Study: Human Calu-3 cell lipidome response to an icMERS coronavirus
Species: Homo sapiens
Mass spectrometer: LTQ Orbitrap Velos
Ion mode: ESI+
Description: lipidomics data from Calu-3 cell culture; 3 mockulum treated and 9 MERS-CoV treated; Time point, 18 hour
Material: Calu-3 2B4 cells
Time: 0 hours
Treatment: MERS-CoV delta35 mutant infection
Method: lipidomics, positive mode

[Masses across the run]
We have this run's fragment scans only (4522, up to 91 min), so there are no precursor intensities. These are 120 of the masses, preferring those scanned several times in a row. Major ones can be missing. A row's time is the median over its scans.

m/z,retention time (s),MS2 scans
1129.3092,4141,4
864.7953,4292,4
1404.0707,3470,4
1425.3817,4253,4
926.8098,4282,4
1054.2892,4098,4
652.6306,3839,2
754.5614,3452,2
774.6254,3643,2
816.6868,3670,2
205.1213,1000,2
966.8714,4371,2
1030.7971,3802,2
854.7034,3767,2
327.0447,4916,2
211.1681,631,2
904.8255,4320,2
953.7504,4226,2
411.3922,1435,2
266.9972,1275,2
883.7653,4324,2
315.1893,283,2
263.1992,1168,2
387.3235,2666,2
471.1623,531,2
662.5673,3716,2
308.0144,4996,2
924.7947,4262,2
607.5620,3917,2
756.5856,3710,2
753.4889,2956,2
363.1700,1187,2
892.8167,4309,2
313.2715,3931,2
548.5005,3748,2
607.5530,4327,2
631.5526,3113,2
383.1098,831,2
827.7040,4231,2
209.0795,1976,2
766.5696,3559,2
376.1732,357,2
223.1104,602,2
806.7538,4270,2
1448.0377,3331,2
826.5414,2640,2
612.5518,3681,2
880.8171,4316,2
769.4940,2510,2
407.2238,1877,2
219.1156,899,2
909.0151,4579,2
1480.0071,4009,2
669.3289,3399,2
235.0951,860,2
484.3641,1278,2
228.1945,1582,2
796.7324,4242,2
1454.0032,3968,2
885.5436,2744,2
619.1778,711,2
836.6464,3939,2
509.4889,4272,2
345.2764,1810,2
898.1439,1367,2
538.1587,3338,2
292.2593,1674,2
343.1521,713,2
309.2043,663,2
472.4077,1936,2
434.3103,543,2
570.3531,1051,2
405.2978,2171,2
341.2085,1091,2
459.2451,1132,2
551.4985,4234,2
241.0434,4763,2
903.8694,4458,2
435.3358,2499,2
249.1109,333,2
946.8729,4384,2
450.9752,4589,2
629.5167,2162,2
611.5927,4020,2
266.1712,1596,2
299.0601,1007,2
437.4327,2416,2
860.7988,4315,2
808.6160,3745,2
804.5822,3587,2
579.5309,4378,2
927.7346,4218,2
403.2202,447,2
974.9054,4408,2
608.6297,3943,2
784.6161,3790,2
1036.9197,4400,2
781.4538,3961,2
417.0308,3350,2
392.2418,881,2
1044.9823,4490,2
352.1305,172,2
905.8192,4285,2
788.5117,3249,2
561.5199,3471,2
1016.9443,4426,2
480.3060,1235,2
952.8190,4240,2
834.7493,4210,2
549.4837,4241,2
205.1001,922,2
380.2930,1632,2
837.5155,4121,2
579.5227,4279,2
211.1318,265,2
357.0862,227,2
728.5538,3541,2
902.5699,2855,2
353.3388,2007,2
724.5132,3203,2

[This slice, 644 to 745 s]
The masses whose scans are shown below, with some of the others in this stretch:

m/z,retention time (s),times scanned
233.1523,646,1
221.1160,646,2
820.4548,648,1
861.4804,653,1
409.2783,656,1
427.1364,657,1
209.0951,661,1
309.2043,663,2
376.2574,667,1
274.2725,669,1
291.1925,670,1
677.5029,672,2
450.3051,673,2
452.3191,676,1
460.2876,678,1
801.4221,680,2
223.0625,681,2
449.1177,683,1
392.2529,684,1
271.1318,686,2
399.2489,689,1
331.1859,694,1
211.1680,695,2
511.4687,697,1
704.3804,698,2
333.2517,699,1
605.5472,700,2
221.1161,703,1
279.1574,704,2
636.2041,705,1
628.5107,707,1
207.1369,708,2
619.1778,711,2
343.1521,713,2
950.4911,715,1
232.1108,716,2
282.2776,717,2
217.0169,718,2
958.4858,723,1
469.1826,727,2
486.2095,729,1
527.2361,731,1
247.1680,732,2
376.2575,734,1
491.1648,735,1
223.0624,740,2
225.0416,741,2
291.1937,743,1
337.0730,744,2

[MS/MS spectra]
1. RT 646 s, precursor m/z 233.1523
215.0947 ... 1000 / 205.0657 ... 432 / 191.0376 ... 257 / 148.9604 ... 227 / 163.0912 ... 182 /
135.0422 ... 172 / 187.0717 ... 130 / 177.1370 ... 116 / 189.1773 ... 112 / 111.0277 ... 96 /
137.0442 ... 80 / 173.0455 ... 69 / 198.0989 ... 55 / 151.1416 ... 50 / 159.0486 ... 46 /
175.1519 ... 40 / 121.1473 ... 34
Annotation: Ion formula C15H21O2+; adduct and structure open. This scan alone may not settle the call. Much of the strong signal is not assigned to this ion.

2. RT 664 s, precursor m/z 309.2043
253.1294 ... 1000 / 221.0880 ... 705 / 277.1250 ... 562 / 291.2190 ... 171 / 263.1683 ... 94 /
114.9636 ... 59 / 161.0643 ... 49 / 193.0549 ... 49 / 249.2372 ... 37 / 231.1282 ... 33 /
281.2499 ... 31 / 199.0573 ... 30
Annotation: Ion formula C18H29O4+; adduct and structure open. This scan alone may not settle the call. Much of the strong signal is not assigned to this ion.

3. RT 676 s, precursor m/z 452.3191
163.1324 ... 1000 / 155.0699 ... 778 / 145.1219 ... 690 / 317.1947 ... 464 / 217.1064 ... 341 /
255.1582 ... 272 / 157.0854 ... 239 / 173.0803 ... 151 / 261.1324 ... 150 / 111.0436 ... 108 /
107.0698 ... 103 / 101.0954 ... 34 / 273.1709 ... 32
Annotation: Likely Bis[2-(2-butoxyethoxy)ethyl] hexandioate, CCCCOCCOCCOC(=O)CCCCC(=O)OCCOCCOCCCC (C22H42O8, [M+NH4]+). (p = 0.72).
Possible structures for C22H42O8 [M+NH4]+ (probability):
- Bis[2-(2-butoxyethoxy)ethyl] hexandioate, CCCCOCCOCCOC(=O)CCCCC(=O)OCCOCCOCCCC, p=72%
- bis[2-[2-(2-methylpropoxy)ethoxy]ethyl] hexanedioate, CC(C)COCCOCCOC(=O)CCCCC(=O)OCCOCCOCC(C)C, p=7%
- bis[2-(2-butoxyethoxy)ethyl] 3-methylpentanedioate, CCCCOCCOCCOC(=O)CC(C)CC(=O)OCCOCCOCCCC, p=3%
- none of these, p=18%
Peaks:
- 107.0698 = C4H11O3+
- 111.0436 = C6H7O2+
- 145.1219 = C8H17O2+ (piece *CCOCCOCCCC)
- 155.0699 = C8H11O3+
- 157.0854 = C8H13O3+
- 163.1324 = C8H19O3+ (piece *OCCOCCOCCCC)
- 173.0803 = C8H13O4+
- 217.1064 = C10H17O5+

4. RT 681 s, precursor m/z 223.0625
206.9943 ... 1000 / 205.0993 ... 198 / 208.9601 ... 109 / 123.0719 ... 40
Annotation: Reads as siloxane background ion. This scan alone may not settle the call. (p = 0.93)

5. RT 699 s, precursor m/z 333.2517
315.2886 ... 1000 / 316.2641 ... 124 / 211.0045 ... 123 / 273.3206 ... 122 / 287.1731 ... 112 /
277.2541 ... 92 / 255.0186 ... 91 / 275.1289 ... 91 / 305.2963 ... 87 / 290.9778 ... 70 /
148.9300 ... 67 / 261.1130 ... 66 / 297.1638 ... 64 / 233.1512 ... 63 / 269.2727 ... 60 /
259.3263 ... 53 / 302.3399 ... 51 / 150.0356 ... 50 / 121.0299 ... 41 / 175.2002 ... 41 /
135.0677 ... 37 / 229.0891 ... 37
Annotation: Best ion formula, uncertain: C20H33N2O2+. This scan alone may not settle the call. Much of the strong signal is not assigned to this ion.

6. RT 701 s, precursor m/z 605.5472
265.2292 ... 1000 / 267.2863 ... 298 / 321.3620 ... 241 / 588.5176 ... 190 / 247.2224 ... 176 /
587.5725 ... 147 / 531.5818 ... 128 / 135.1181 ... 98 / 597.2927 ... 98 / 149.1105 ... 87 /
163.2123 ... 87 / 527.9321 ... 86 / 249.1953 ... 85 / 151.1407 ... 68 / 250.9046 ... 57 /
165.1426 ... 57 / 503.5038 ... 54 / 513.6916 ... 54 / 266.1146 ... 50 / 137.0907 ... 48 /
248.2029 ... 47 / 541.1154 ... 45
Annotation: Ion formula C39H73O4+; adduct and structure open. This scan alone may not settle the call.

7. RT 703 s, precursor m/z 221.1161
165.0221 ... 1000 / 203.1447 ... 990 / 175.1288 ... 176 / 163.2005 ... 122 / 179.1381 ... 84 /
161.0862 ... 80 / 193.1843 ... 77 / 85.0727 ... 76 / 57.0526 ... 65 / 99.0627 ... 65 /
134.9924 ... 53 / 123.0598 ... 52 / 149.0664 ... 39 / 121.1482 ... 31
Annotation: Ion formula C13H17O3+; adduct and structure open. This scan alone may not settle the call. Much of the strong signal is not assigned to this ion.

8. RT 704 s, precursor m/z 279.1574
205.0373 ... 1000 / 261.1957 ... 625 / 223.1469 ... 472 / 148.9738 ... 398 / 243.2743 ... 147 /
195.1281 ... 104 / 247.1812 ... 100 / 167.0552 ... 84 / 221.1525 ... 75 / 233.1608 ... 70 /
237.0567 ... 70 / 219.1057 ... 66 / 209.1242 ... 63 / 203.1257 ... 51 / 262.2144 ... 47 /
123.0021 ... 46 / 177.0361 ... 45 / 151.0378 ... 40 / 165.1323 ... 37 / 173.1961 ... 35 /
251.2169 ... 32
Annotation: Ion formula C16H23O4+; adduct and structure open. This scan alone may not settle the call. Much of the strong signal is not assigned to this ion.

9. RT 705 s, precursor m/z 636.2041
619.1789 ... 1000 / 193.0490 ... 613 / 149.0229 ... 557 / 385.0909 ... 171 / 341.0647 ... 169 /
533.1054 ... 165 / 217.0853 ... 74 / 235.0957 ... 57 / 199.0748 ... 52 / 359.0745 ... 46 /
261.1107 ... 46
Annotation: Likely formula C33H30O12 ([M+NH4]+, ion C33H34NO12+). (p = 0.87).
Peaks:
- 149.0229 = C8H5O3+
- 193.0490 = C10H9O4+
- 199.0748 = C13H11O2+
- 217.0853 = C13H13O3+
- 235.0957 = C13H15O4+
- 261.1107 = C15H17O4+
- 341.0647 = C18H13O7+
- 359.0745 = C18H15O8+
- 385.0909 = C20H17O8+
- 533.1054 = C28H21O11+ (loss of C5H13NO)
- 619.1789 = C33H31O12+ (loss of NH3)

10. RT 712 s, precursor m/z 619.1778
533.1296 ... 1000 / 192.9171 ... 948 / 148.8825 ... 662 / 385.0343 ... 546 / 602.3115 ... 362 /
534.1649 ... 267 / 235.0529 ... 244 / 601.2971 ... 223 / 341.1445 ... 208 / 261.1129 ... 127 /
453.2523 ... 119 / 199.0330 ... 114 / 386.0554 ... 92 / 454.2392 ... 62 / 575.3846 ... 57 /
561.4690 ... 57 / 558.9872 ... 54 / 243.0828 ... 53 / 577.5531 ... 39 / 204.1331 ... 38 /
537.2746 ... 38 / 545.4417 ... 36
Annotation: Best ion formula, uncertain: C33H31O12+. Another ion of the same compound would help confirm this. Much of the strong signal is not assigned to this ion.

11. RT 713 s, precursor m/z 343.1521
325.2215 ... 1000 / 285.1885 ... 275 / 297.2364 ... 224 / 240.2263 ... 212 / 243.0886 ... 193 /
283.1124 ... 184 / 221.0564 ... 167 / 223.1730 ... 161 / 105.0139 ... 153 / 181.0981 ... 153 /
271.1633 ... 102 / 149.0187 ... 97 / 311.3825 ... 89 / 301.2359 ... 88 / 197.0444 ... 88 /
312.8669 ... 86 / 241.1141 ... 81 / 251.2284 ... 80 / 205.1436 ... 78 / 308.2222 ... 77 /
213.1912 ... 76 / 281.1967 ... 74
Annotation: Best ion formula, uncertain: C20H23O5+. This scan alone may not settle the call. Much of the strong signal is not assigned to this ion.

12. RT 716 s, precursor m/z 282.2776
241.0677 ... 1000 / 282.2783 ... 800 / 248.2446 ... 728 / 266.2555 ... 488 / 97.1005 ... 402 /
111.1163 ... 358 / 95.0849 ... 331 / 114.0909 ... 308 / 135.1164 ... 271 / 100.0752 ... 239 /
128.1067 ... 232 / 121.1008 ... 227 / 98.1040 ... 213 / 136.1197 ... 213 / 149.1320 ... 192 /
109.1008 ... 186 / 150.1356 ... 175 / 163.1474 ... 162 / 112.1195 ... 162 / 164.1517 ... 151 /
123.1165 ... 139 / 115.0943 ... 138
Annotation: Ion formula C18H36NO+; adduct and structure open.

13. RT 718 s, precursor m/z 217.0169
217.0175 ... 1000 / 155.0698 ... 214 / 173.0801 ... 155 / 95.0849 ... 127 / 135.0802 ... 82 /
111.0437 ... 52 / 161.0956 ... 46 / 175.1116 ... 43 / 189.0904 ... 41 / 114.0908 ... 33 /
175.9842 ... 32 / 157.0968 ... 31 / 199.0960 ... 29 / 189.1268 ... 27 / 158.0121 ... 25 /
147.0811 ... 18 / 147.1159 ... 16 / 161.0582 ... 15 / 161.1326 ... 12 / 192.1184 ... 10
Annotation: Low-mass fragments fit 111.0437 C6H7O2+.

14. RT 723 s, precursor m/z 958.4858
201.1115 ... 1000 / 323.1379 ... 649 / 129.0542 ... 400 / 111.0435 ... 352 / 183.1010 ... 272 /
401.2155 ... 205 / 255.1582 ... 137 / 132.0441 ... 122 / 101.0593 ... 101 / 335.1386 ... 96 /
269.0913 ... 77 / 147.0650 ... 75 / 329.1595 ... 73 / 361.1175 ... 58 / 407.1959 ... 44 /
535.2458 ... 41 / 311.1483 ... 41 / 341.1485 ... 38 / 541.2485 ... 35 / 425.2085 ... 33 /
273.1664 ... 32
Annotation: Low-mass fragments fit 129.0542 C6H9O3+, 101.0593 C5H9O2+.

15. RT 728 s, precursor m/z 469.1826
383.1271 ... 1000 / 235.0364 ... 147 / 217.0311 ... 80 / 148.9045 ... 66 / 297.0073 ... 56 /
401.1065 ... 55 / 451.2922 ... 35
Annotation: Best ion formula, uncertain: C26H29O8+. Another ion of the same compound would help confirm this. (p = 0.78).
Peaks:
- 383.1271 = C25H19O4+

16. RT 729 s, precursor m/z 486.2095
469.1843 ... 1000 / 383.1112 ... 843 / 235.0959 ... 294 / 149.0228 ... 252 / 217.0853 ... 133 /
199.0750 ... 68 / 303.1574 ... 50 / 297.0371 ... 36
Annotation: Likely formula C26H28O8 ([M+NH4]+, ion C26H32NO8+). (p = 0.79).
Possible structures for C26H28O8 [M+NH4]+ (probability):
- CC1(C)COC(=O)c2ccc(cc2)C(=O)OCC(C)(C)COC(=O)c2ccc(cc2)C(=O)OC1, p=23%
- CC1(C)COC(=O)c2cccc(c2)C(=O)OCC(C)(C)COC(=O)c2cccc(c2)C(=O)OC1, p=20%
- CC1(C)COC(=O)c2ccccc2C(=O)OCC(C)(C)COC(=O)c2ccccc2C(=O)OC1, p=17%
- O=C1OCCCCCOC(=O)c2ccc(cc2)C(=O)OCCCCCOC(=O)c2ccc1cc2, p=4%
- none of these, p=36%
Peaks:
- 149.0228 = C8H5O3+
- 199.0750 = C13H11O2+
- 217.0853 = C13H13O3+
- 235.0959 = C13H15O4+
- 303.1574 = C18H23O4+ (loss of C8H9NO4)
- 383.1112 = C21H19O7+ (loss of C5H13NO)
- 469.1843 = C26H29O8+ (loss of NH3)

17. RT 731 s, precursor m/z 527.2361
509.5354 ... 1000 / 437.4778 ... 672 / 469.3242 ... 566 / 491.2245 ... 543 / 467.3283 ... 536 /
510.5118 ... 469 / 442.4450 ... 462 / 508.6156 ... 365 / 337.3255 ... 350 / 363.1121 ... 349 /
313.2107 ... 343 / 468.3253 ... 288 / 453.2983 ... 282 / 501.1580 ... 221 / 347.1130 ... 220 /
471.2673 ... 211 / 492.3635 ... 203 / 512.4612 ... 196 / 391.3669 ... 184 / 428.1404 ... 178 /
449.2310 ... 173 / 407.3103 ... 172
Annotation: Best ion formula, uncertain: C28H35N2O8+. Another ion of the same compound would help confirm this. Much of the strong signal is not assigned to this ion.

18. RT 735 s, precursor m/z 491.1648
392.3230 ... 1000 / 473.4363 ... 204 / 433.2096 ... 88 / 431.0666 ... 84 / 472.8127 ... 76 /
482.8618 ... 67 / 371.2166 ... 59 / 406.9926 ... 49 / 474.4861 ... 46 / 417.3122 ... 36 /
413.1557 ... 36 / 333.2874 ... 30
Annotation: Best ion formula, uncertain: C26H28NaO8+. Another ion of the same compound would help confirm this.

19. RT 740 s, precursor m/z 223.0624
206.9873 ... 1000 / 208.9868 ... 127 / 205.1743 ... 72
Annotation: Reads as siloxane background ion. This scan alone may not settle the call. (p = 0.93)

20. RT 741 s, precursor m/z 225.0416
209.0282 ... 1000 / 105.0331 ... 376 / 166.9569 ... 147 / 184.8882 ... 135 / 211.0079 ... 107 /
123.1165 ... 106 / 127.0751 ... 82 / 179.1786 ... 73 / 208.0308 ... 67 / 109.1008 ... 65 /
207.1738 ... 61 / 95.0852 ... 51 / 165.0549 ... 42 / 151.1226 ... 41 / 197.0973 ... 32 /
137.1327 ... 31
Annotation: Low-mass fragments fit 127.0751 C7H11O2+.

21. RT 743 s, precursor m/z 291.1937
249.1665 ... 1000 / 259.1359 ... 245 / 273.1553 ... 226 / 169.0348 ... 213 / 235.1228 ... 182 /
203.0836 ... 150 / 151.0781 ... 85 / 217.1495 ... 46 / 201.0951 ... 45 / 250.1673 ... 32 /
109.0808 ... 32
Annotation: Ion formula C18H27O3+; adduct and structure open. This scan alone may not settle the call. Much of the strong signal is not assigned to this ion.

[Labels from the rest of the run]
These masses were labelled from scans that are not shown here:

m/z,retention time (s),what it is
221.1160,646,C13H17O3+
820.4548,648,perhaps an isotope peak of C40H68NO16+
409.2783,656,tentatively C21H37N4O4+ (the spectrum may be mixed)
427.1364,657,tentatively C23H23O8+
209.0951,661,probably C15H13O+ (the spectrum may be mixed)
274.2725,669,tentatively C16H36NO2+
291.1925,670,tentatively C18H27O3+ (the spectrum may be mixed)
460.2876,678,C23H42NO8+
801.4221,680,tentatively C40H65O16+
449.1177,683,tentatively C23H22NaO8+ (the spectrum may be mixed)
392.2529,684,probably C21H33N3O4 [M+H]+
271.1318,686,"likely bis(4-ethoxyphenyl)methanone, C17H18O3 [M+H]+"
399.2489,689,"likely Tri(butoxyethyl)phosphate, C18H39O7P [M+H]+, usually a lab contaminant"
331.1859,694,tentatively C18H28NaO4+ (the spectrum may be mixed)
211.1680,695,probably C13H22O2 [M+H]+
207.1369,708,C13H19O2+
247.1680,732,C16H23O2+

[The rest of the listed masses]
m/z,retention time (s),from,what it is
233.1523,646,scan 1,probably C15H21O2+ (the spectrum may be mixed)
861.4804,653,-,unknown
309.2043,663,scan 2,probably C18H29O4+ (the spectrum may be mixed)
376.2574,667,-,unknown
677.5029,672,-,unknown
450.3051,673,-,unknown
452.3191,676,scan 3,"likely Bis[2-(2-butoxyethoxy)ethyl] hexandioate, C22H42O8 [M+NH4]+, usually a lab contaminant"
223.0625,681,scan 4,probably a siloxane background ion
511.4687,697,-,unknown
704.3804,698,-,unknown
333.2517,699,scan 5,tentatively C20H33N2O2+ (the spectrum may be mixed)
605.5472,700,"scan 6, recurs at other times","probably C39H73O4+ (perhaps background, or a peak's tail)"
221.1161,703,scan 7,probably C13H17O3+ (the spectrum may be mixed)
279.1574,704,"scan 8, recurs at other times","probably C16H23O4+ (the spectrum may be mixed) (perhaps background, or a peak's tail)"
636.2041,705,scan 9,probably C33H30O12 [M+NH4]+
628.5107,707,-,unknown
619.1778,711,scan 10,tentatively C33H31O12+ (the spectrum may be mixed)
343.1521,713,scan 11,tentatively C20H23O5+ (the spectrum may be mixed)
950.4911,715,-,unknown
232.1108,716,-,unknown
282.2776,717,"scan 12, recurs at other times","probably C18H36NO+ (perhaps background, or a peak's tail)"
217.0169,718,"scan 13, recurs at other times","unknown (perhaps background, or a peak's tail)"
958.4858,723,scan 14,unknown
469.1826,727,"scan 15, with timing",probably [M+H]+ of the molecule that gives 486.2095 (C26H28O8)
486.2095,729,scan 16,probably C26H28O8 [M+NH4]+
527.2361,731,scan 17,tentatively C28H35N2O8+ (the spectrum may be mixed)
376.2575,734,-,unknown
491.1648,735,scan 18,tentatively C26H28NaO8+
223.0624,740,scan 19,probably a siloxane background ion
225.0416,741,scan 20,unknown
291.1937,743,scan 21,probably C18H27O3+ (the spectrum may be mixed)
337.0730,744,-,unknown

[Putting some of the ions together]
- At 729 s, 2 masses probably come from one molecule, C26H28O8: 486.2095 [M+NH4]+ and 469.1826 [M+H]+.